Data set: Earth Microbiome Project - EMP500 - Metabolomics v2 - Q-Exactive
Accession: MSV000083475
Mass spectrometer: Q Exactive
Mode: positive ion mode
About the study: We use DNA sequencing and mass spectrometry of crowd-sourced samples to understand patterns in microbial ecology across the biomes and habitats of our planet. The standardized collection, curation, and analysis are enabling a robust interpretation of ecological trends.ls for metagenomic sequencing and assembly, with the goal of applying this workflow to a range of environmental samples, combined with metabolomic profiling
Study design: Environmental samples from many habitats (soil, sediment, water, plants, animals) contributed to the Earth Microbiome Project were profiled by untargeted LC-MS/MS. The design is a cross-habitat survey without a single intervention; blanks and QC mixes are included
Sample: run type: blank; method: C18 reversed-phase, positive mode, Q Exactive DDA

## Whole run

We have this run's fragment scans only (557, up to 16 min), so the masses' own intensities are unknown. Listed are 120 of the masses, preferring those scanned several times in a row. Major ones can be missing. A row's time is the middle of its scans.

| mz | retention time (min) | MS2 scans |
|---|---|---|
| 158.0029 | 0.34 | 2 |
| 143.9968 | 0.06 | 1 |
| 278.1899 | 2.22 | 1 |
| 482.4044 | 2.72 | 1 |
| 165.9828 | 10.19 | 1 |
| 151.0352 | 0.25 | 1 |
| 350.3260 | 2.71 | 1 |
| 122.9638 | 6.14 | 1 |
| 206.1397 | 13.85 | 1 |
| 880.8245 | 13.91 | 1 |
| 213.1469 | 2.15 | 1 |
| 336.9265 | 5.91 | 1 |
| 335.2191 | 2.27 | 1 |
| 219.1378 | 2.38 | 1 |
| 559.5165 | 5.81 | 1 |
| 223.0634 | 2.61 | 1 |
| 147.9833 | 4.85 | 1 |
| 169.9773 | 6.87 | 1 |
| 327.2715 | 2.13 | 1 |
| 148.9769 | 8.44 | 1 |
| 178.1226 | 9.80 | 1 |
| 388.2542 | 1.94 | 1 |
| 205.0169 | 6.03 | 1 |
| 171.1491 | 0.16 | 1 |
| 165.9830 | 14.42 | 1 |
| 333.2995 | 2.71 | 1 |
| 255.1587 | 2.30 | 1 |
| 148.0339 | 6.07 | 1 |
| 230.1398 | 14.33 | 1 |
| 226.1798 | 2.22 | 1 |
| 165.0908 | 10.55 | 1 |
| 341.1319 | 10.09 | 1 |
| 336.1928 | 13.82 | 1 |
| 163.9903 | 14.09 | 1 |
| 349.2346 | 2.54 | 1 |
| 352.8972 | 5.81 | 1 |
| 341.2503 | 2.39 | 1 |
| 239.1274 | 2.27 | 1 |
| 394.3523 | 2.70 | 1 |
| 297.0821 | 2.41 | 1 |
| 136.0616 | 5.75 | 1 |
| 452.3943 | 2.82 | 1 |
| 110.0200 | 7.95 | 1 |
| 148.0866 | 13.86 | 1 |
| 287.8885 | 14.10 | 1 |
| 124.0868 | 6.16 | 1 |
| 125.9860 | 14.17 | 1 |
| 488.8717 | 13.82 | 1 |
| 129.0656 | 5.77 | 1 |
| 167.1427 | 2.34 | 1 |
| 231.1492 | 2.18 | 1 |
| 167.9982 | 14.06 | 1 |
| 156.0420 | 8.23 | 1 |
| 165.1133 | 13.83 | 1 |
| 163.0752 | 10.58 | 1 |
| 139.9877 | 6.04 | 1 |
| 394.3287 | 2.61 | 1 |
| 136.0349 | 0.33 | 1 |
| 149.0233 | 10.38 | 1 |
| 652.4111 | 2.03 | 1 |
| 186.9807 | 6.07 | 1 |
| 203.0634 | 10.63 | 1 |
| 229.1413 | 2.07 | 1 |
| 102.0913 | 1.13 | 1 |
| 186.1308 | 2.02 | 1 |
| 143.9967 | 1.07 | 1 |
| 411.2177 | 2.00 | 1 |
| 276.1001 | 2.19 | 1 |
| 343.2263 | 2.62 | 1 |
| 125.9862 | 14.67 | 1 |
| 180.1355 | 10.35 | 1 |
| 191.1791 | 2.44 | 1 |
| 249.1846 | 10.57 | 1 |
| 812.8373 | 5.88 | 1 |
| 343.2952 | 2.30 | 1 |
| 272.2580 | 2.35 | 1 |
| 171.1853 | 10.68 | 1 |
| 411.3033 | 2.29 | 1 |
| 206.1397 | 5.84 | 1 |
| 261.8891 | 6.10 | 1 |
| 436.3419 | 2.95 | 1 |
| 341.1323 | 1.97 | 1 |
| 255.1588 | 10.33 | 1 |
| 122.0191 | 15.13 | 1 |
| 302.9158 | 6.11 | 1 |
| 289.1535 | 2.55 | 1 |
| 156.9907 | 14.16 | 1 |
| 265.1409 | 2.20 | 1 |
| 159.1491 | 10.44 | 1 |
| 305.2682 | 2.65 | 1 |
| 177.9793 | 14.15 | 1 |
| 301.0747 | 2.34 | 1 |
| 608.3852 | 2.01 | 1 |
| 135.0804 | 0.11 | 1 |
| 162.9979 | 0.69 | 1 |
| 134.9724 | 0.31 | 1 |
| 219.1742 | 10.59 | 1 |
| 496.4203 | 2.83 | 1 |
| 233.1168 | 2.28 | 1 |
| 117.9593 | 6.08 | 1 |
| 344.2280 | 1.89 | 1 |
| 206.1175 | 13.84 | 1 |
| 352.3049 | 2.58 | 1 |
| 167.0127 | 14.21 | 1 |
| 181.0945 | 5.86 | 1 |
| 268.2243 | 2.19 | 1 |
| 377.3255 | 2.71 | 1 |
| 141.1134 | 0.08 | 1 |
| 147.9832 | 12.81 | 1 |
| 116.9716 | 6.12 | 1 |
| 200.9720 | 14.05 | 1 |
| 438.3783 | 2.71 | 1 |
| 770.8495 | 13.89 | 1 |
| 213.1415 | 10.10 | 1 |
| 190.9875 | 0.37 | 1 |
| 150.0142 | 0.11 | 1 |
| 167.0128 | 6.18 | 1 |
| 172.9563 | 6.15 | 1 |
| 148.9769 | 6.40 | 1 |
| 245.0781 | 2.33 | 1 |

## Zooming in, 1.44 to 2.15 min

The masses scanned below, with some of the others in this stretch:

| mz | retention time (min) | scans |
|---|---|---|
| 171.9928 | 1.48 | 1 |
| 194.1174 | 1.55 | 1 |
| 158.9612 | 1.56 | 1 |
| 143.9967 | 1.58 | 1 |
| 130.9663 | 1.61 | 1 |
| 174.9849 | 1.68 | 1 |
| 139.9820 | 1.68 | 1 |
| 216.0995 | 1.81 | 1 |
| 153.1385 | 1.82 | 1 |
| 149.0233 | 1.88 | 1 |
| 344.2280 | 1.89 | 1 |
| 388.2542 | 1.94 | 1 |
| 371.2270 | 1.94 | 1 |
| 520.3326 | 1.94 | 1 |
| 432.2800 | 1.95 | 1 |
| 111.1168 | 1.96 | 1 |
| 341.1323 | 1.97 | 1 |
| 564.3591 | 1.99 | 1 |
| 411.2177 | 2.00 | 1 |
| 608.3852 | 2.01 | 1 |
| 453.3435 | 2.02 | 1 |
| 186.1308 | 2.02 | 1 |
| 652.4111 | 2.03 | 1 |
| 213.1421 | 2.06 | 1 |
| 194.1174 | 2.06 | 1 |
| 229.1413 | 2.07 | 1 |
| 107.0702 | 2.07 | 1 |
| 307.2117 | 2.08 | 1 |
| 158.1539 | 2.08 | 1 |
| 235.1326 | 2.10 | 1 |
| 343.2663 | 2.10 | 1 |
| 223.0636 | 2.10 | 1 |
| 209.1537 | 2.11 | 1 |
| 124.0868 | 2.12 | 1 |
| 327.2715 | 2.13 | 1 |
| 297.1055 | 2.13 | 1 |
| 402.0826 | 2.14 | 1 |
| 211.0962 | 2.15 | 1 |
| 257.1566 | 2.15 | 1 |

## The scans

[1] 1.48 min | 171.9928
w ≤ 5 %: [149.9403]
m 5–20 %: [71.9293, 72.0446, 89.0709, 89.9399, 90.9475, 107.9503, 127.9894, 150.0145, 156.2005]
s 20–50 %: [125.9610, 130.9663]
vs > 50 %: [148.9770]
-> Likely inorganic or metal-containing ion.

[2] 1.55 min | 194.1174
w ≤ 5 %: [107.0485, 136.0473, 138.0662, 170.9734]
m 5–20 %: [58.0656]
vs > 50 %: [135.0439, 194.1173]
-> [M]+ of C11H16NO2; a weak lead is (4-carboxyphenyl)methyl-trimethylazanium, C[N+](C)(C)Cc1ccc(C(=O)O)cc1 or something close to it.
Annotated peaks:
- 58.0656 C3H8N+
- 135.0439 C8H7O2+ loss of C3H9N
- 194.1173 C11H16NO2+ precursor
Structure candidates for C11H16NO2 [M]+, most likely first:
- (4-carboxyphenyl)methyl-trimethylazanium, C[N+](C)(C)Cc1ccc(C(=O)O)cc1 35%
- (3-carboxyphenyl)methyl-trimethylazanium, C[N+](C)(C)Cc1cccc(C(=O)O)c1 6%
- not listed 59%

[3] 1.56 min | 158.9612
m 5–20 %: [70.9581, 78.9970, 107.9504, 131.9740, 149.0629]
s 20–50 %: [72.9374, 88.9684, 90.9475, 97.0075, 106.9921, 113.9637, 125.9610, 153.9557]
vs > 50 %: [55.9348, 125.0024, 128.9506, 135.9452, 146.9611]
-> Likely inorganic or metal-containing ion.

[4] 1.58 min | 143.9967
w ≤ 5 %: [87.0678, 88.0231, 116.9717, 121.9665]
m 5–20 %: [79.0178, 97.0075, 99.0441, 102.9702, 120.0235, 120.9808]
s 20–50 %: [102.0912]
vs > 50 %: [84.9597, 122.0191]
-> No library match. No confident formula. Low-mass fragments fit 79.0178 C5H3O+.

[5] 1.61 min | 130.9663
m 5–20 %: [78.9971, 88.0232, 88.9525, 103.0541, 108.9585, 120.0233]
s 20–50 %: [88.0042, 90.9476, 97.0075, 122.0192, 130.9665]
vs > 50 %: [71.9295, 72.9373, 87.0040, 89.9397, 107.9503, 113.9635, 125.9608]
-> Likely iron adduct ion: FeC2H5NO2+.

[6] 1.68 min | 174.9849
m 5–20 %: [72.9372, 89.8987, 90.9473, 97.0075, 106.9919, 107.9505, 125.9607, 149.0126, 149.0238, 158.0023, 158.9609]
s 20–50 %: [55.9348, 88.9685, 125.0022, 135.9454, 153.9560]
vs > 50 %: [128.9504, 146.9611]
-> Likely inorganic or metal-containing ion.

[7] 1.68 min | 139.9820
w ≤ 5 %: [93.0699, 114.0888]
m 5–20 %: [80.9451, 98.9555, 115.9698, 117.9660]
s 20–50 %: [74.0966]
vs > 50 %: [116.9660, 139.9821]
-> Likely inorganic or metal-containing ion. A better scan would help confirm this.

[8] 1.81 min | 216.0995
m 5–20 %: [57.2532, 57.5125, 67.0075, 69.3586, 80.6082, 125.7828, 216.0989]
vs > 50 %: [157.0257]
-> The ion is C11H15NNaO2+. Another ion of the same compound would help confirm this.
Annotated peaks:
- 157.0257 C8H6NaO2+ loss of C3H9N
- 216.0989 C11H15NNaO2+ precursor

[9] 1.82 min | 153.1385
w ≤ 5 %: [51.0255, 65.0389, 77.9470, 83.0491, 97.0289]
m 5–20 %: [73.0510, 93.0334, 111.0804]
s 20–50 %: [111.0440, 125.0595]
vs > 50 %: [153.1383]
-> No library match. No confident formula. Low-mass fragments fit 65.0389 C5H5+.

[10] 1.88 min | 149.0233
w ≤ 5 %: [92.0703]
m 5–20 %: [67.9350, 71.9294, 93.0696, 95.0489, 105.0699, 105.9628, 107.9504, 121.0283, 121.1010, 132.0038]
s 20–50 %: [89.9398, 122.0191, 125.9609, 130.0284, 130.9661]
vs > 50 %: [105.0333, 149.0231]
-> The ion is C8H5O3+.

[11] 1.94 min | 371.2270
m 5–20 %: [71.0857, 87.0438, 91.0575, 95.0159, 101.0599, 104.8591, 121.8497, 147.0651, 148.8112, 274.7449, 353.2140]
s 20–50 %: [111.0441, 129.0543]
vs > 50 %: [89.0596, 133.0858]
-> [M+H]+ of C16H34O9, probably Octaethylene glycol, OCCOCCOCCOCCOCCOCCOCCOCCO.
Annotated peaks:
- 71.0857 C5H11+
- 87.0438 C4H7O2+
- 89.0596 C4H9O2+ (piece *CCOCCO)
- 101.0599 C5H9O2+
- 111.0441 C6H7O2+
- 129.0543 C6H9O3+
- 133.0858 C6H13O3+ (piece *CCOCCOCCO)
- 147.0651 C6H11O4+
Structure candidates for C16H34O9 [M+H]+, most likely first:
- Octaethylene glycol, OCCOCCOCCOCCOCCOCCOCCOCCO 84%
- not listed 16%

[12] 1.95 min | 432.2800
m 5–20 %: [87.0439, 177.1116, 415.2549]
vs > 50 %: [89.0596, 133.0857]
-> [M+NH4]+ of C18H38O10, probably Nonaethylene glycol, OCCOCCOCCOCCOCCOCCOCCOCCOCCO. Class: Organooxygen compounds.
Annotated peaks:
- 87.0439 C4H7O2+
- 89.0596 C4H9O2+ (piece *CCOCCO)
- 133.0857 C6H13O3+ (piece *CCOCCOCCO)
- 177.1116 C8H17O4+ (piece *CCOCCOCCOCCO)
Structure candidates for C18H38O10 [M+NH4]+, most likely first:
- Nonaethylene glycol, OCCOCCOCCOCCOCCOCCOCCOCCOCCO 87%
- not listed 13%

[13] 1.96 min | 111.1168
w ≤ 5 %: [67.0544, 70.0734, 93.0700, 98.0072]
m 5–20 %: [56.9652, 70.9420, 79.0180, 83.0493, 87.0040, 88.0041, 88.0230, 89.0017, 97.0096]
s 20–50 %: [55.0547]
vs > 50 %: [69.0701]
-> The ion is C8H15+.
Annotated peaks:
- 55.0547 C4H7+ loss of C4H8
- 69.0701 C5H9+ loss of C3H6

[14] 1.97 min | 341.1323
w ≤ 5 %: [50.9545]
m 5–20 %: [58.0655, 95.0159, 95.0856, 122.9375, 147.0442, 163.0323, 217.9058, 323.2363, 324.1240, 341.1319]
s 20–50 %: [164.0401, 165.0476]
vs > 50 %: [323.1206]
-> Best ion formula, uncertain: C19H21N2O2S+.
Annotated peaks:
- 58.0655 C3H8N+
- 95.0159 C2H7O2S+
- 95.0856 C7H11+
- 147.0442 C9H7O2+
- 163.0323 C8H7N2S+
- 164.0401 C8H8N2S+•
- 165.0476 C8H9N2S+
- 323.1206 C19H19N2OS+ loss of H2O
- 341.1319 C19H21N2O2S+ precursor

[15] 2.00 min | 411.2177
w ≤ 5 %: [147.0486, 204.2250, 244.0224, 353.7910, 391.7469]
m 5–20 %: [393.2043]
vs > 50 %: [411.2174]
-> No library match. Tentative formulas, best first: C25H31O5+ 0.43.

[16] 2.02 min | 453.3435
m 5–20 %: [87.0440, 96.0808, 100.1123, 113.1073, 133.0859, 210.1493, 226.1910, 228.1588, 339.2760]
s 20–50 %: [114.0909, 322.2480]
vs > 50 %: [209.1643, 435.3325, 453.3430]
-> The ion is C24H45N4O4+. Class: Lactams.
Annotated peaks:
- 87.0440 C4H7O2+
- 96.0808 C6H10N+
- 100.1123 C6H14N+
- 113.1073 C6H13N2+
- 114.0909 C6H12NO+
- 209.1643 C12H21N2O+
- 210.1493 C12H20NO2+
- 226.1910 C12H24N3O+
- 228.1588 C12H22NO3+
- 322.2480 C18H32N3O2+
- 339.2760 C18H35N4O2+
- 435.3325 C24H43N4O3+ loss of H2O
- 453.3430 C24H45N4O4+ precursor

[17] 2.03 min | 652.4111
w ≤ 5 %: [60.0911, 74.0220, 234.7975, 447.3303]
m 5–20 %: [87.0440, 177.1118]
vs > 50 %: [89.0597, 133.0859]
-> [M+NH4]+ of C28H58O15, probably HO-PEG14-OH, OCCOCCOCCOCCOCCOCCOCCOCCOCCOCCOCCOCCOCCOCCO. Class: Organooxygen compounds.
Annotated peaks:
- 87.0440 C4H7O2+
- 89.0597 C4H9O2+ (piece *CCOCCO)
- 133.0859 C6H13O3+ (piece *CCOCCOCCO)
- 177.1118 C8H17O4+ (piece *CCOCCOCCOCCO)
Structure candidates for C28H58O15 [M+NH4]+, most likely first:
- HO-PEG14-OH, OCCOCCOCCOCCOCCOCCOCCOCCOCCOCCOCCOCCOCCOCCO 85%
- not listed 15%

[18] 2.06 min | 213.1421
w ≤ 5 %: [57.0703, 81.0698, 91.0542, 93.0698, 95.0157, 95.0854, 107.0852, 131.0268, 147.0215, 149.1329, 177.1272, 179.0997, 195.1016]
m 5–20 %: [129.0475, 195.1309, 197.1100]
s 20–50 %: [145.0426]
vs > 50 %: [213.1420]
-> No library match. No confident formula. Mass differences fit H2O to 195.1309. Low-mass fragments fit 107.0852 C8H11+, 95.0854 C7H11+, 93.0698 C7H9+, 81.0698 C6H9+, 57.0703 C4H9+.

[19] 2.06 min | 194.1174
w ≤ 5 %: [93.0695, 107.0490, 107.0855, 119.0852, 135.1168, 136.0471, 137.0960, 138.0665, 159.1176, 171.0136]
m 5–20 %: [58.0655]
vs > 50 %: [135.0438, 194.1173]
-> The ion is C11H16NO2+.
Annotated peaks:
- 58.0655 C3H8N+
- 107.0490 C7H7O+ loss of C4H9NO
- 135.0438 C8H7O2+ loss of C3H9N
- 135.1168 C10H15+ loss of CHNO2
- 137.0960 C9H13O+ loss of C2H3NO
- 194.1173 C11H16NO2+ precursor

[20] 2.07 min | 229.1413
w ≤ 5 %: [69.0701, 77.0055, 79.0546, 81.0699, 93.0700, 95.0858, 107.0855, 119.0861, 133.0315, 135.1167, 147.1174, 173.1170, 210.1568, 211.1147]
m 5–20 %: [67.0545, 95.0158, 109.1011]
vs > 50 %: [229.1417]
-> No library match. No confident formula. Low-mass fragments fit 173.1170 C9H17O3+.

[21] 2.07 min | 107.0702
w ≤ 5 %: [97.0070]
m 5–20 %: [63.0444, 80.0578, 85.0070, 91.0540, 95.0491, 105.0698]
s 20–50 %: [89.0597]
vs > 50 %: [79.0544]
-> The ion is C4H11O3+. A better scan would help confirm this. Some main peaks are unassigned, so the spectrum may be mixed.

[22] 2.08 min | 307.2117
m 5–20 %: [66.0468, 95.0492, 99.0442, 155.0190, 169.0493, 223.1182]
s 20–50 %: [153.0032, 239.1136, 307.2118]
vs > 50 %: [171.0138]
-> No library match. No confident formula. Low-mass fragments fit 99.0442 C5H7O2+, 95.0492 C6H7O+.

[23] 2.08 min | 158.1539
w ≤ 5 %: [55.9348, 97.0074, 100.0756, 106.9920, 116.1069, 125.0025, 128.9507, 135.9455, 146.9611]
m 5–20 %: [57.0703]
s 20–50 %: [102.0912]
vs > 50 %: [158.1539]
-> Ion C9H20NO+, likely [M+H]+ of C9H19NO; structure open.
Annotated peaks:
- 57.0703 C4H9+
- 102.0912 C5H12NO+ loss of C4H8
- 158.1539 C9H20NO+ precursor

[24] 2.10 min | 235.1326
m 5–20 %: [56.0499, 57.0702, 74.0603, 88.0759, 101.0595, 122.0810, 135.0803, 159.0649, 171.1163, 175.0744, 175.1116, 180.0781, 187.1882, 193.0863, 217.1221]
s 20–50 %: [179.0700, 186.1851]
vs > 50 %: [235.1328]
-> Best ion formula, uncertain: C14H19O3+.
Annotated peaks:
- 57.0702 C4H9+
- 101.0595 C5H9O2+
- 135.0803 C9H11O+
- 171.1163 C13H15+ loss of CH2O2 + H2O
- 175.0744 C11H11O2+ loss of C3H8O
- 175.1116 C12H15O+ loss of C2H4O2
- 179.0700 C10H11O3+ loss of C4H8
- 180.0781 C10H12O3+•
- 193.0863 C11H13O3+ loss of C3H6
- 217.1221 C14H17O2+ loss of H2O
- 235.1328 C14H19O3+ precursor

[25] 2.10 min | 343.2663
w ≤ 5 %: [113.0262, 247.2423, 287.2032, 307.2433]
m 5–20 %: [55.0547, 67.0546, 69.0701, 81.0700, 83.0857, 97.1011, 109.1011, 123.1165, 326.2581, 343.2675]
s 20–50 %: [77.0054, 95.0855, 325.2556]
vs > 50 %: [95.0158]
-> Ion C20H39O2S+, likely [M+H]+ of C20H38O2S; structure open.
Annotated peaks:
- 55.0547 C4H7+
- 67.0546 C5H7+
- 69.0701 C5H9+
- 77.0054 C2H5OS+
- 81.0700 C6H9+
- 83.0857 C6H11+
- 95.0158 C2H7O2S+
- 95.0855 C7H11+
- 97.1011 C7H13+
- 109.1011 C8H13+
- 123.1165 C9H15+
- 247.2423 C18H31+
- 287.2032 C16H31O2S+ loss of C4H8
- 325.2556 C20H37OS+ loss of H2O
- 343.2675 C20H39O2S+ precursor
Structure candidates for C20H38O2S [M+H]+, most likely first:
- CCCCCC=CCC=CCCCCCCCCS(=O)CCO (in silico) 18%
- not listed 82%

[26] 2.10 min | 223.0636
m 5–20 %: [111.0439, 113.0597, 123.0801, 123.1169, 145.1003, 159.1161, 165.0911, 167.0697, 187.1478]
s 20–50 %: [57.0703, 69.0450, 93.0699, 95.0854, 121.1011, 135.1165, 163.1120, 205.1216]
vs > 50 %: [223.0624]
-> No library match. No confident formula. Low-mass fragments fit 113.0597 C6H9O2+, 95.0854 C7H11+, 93.0699 C7H9+, 69.0450 C3H5N2+, 57.0703 C4H9+.

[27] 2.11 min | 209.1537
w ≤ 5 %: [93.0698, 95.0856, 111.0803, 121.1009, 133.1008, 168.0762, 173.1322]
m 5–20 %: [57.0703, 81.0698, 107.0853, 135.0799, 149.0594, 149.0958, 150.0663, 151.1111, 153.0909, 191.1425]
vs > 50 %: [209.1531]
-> Ion C13H21O2+, likely [M+H]+ of C13H20O2; structure open.
Annotated peaks:
- 57.0703 C4H9+
- 81.0698 C6H9+
- 93.0698 C7H9+
- 95.0856 C7H11+
- 107.0853 C8H11+
- 111.0803 C7H11O+ loss of C6H10O
- 121.1009 C9H13+ loss of C4H8O2
- 133.1008 C10H13+ loss of C3H8O2
- 135.0799 C9H11O+ loss of C4H10O
- 149.0958 C10H13O+ loss of C3H8O
- 151.1111 C10H15O+ loss of C3H6O
- 153.0909 C9H13O2+ loss of C4H8
- 173.1322 C13H17+ loss of 2 H2O
- 191.1425 C13H19O+ loss of H2O
- 209.1531 C13H21O2+ precursor

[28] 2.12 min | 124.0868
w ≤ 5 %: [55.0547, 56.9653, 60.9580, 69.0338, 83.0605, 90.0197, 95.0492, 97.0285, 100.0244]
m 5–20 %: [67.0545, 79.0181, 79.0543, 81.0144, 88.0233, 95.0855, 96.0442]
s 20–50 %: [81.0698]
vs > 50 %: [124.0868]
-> Ion C6H10N3+, likely [M+H]+ of C6H9N3; structure open.

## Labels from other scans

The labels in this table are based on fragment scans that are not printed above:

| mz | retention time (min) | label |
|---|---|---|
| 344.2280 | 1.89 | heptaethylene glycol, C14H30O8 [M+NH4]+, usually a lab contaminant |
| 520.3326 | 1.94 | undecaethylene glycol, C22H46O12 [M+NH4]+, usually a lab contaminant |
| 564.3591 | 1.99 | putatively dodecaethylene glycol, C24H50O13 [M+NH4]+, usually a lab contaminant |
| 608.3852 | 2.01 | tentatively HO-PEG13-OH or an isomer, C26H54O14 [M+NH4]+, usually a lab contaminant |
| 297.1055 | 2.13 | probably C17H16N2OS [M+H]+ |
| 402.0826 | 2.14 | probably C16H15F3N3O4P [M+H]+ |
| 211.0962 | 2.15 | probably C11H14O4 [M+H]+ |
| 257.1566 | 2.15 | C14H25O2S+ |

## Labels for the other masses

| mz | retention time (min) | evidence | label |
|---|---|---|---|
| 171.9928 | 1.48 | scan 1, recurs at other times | probably an inorganic or metal-containing ion (perhaps background, or a peak's tail) |
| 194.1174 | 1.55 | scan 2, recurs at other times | tentatively (4-carboxyphenyl)methyl-trimethylazanium or an isomer, C11H16NO2 [M]+, usually a lab contaminant (perhaps background, or a peak's tail) |
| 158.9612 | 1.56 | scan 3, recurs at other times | probably an inorganic or metal-containing ion (perhaps background, or a peak's tail) |
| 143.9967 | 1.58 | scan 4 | unknown |
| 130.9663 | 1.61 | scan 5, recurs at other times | probably an iron adduct ion (perhaps background, or a peak's tail) |
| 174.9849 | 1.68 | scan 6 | probably an inorganic or metal-containing ion |
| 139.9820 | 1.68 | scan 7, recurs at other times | probably an inorganic or metal-containing ion (perhaps background, or a peak's tail) |
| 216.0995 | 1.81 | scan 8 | probably C11H15NNaO2+ |
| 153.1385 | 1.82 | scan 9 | unknown |
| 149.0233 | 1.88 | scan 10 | probably C8H5O3+ |
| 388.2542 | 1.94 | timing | probably [M+NH4]+ of the molecule that gives 371.2270 (likely Octaethylene glycol), usually a lab contaminant |
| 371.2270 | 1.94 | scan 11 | likely Octaethylene glycol, C16H34O9 [M+H]+, usually a lab contaminant |
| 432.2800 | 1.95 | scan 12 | likely Nonaethylene glycol, C18H38O10 [M+NH4]+, usually a lab contaminant |
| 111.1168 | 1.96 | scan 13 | C8H15+ |
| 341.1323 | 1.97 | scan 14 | tentatively C19H21N2O2S+ |
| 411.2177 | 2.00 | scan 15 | unknown |
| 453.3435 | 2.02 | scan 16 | C24H45N4O4+ |
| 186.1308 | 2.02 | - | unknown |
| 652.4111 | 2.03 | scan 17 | likely HO-PEG14-OH, C28H58O15 [M+NH4]+, usually a lab contaminant |
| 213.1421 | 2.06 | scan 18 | unknown |
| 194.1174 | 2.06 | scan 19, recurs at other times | C11H16NO2+ (perhaps background, or a peak's tail) |
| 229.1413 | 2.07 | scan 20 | unknown |
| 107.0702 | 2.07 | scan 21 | probably C4H11O3+ (the spectrum may be mixed) |
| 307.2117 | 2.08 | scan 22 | unknown |
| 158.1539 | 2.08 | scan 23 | probably C9H19NO [M+H]+ |
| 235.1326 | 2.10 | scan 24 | tentatively C14H19O3+ |
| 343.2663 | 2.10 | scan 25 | probably C20H38O2S [M+H]+ |
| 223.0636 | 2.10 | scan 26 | unknown |
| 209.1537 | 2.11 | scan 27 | probably C13H20O2 [M+H]+ |
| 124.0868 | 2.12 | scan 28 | probably C6H9N3 [M+H]+ |
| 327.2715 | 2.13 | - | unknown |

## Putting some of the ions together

- At 1.94 min, 2 masses probably come from one molecule, likely Octaethylene glycol (C16H34O9), usually a lab contaminant: 371.2270 [M+H]+ and 388.2542 [M+NH4]+.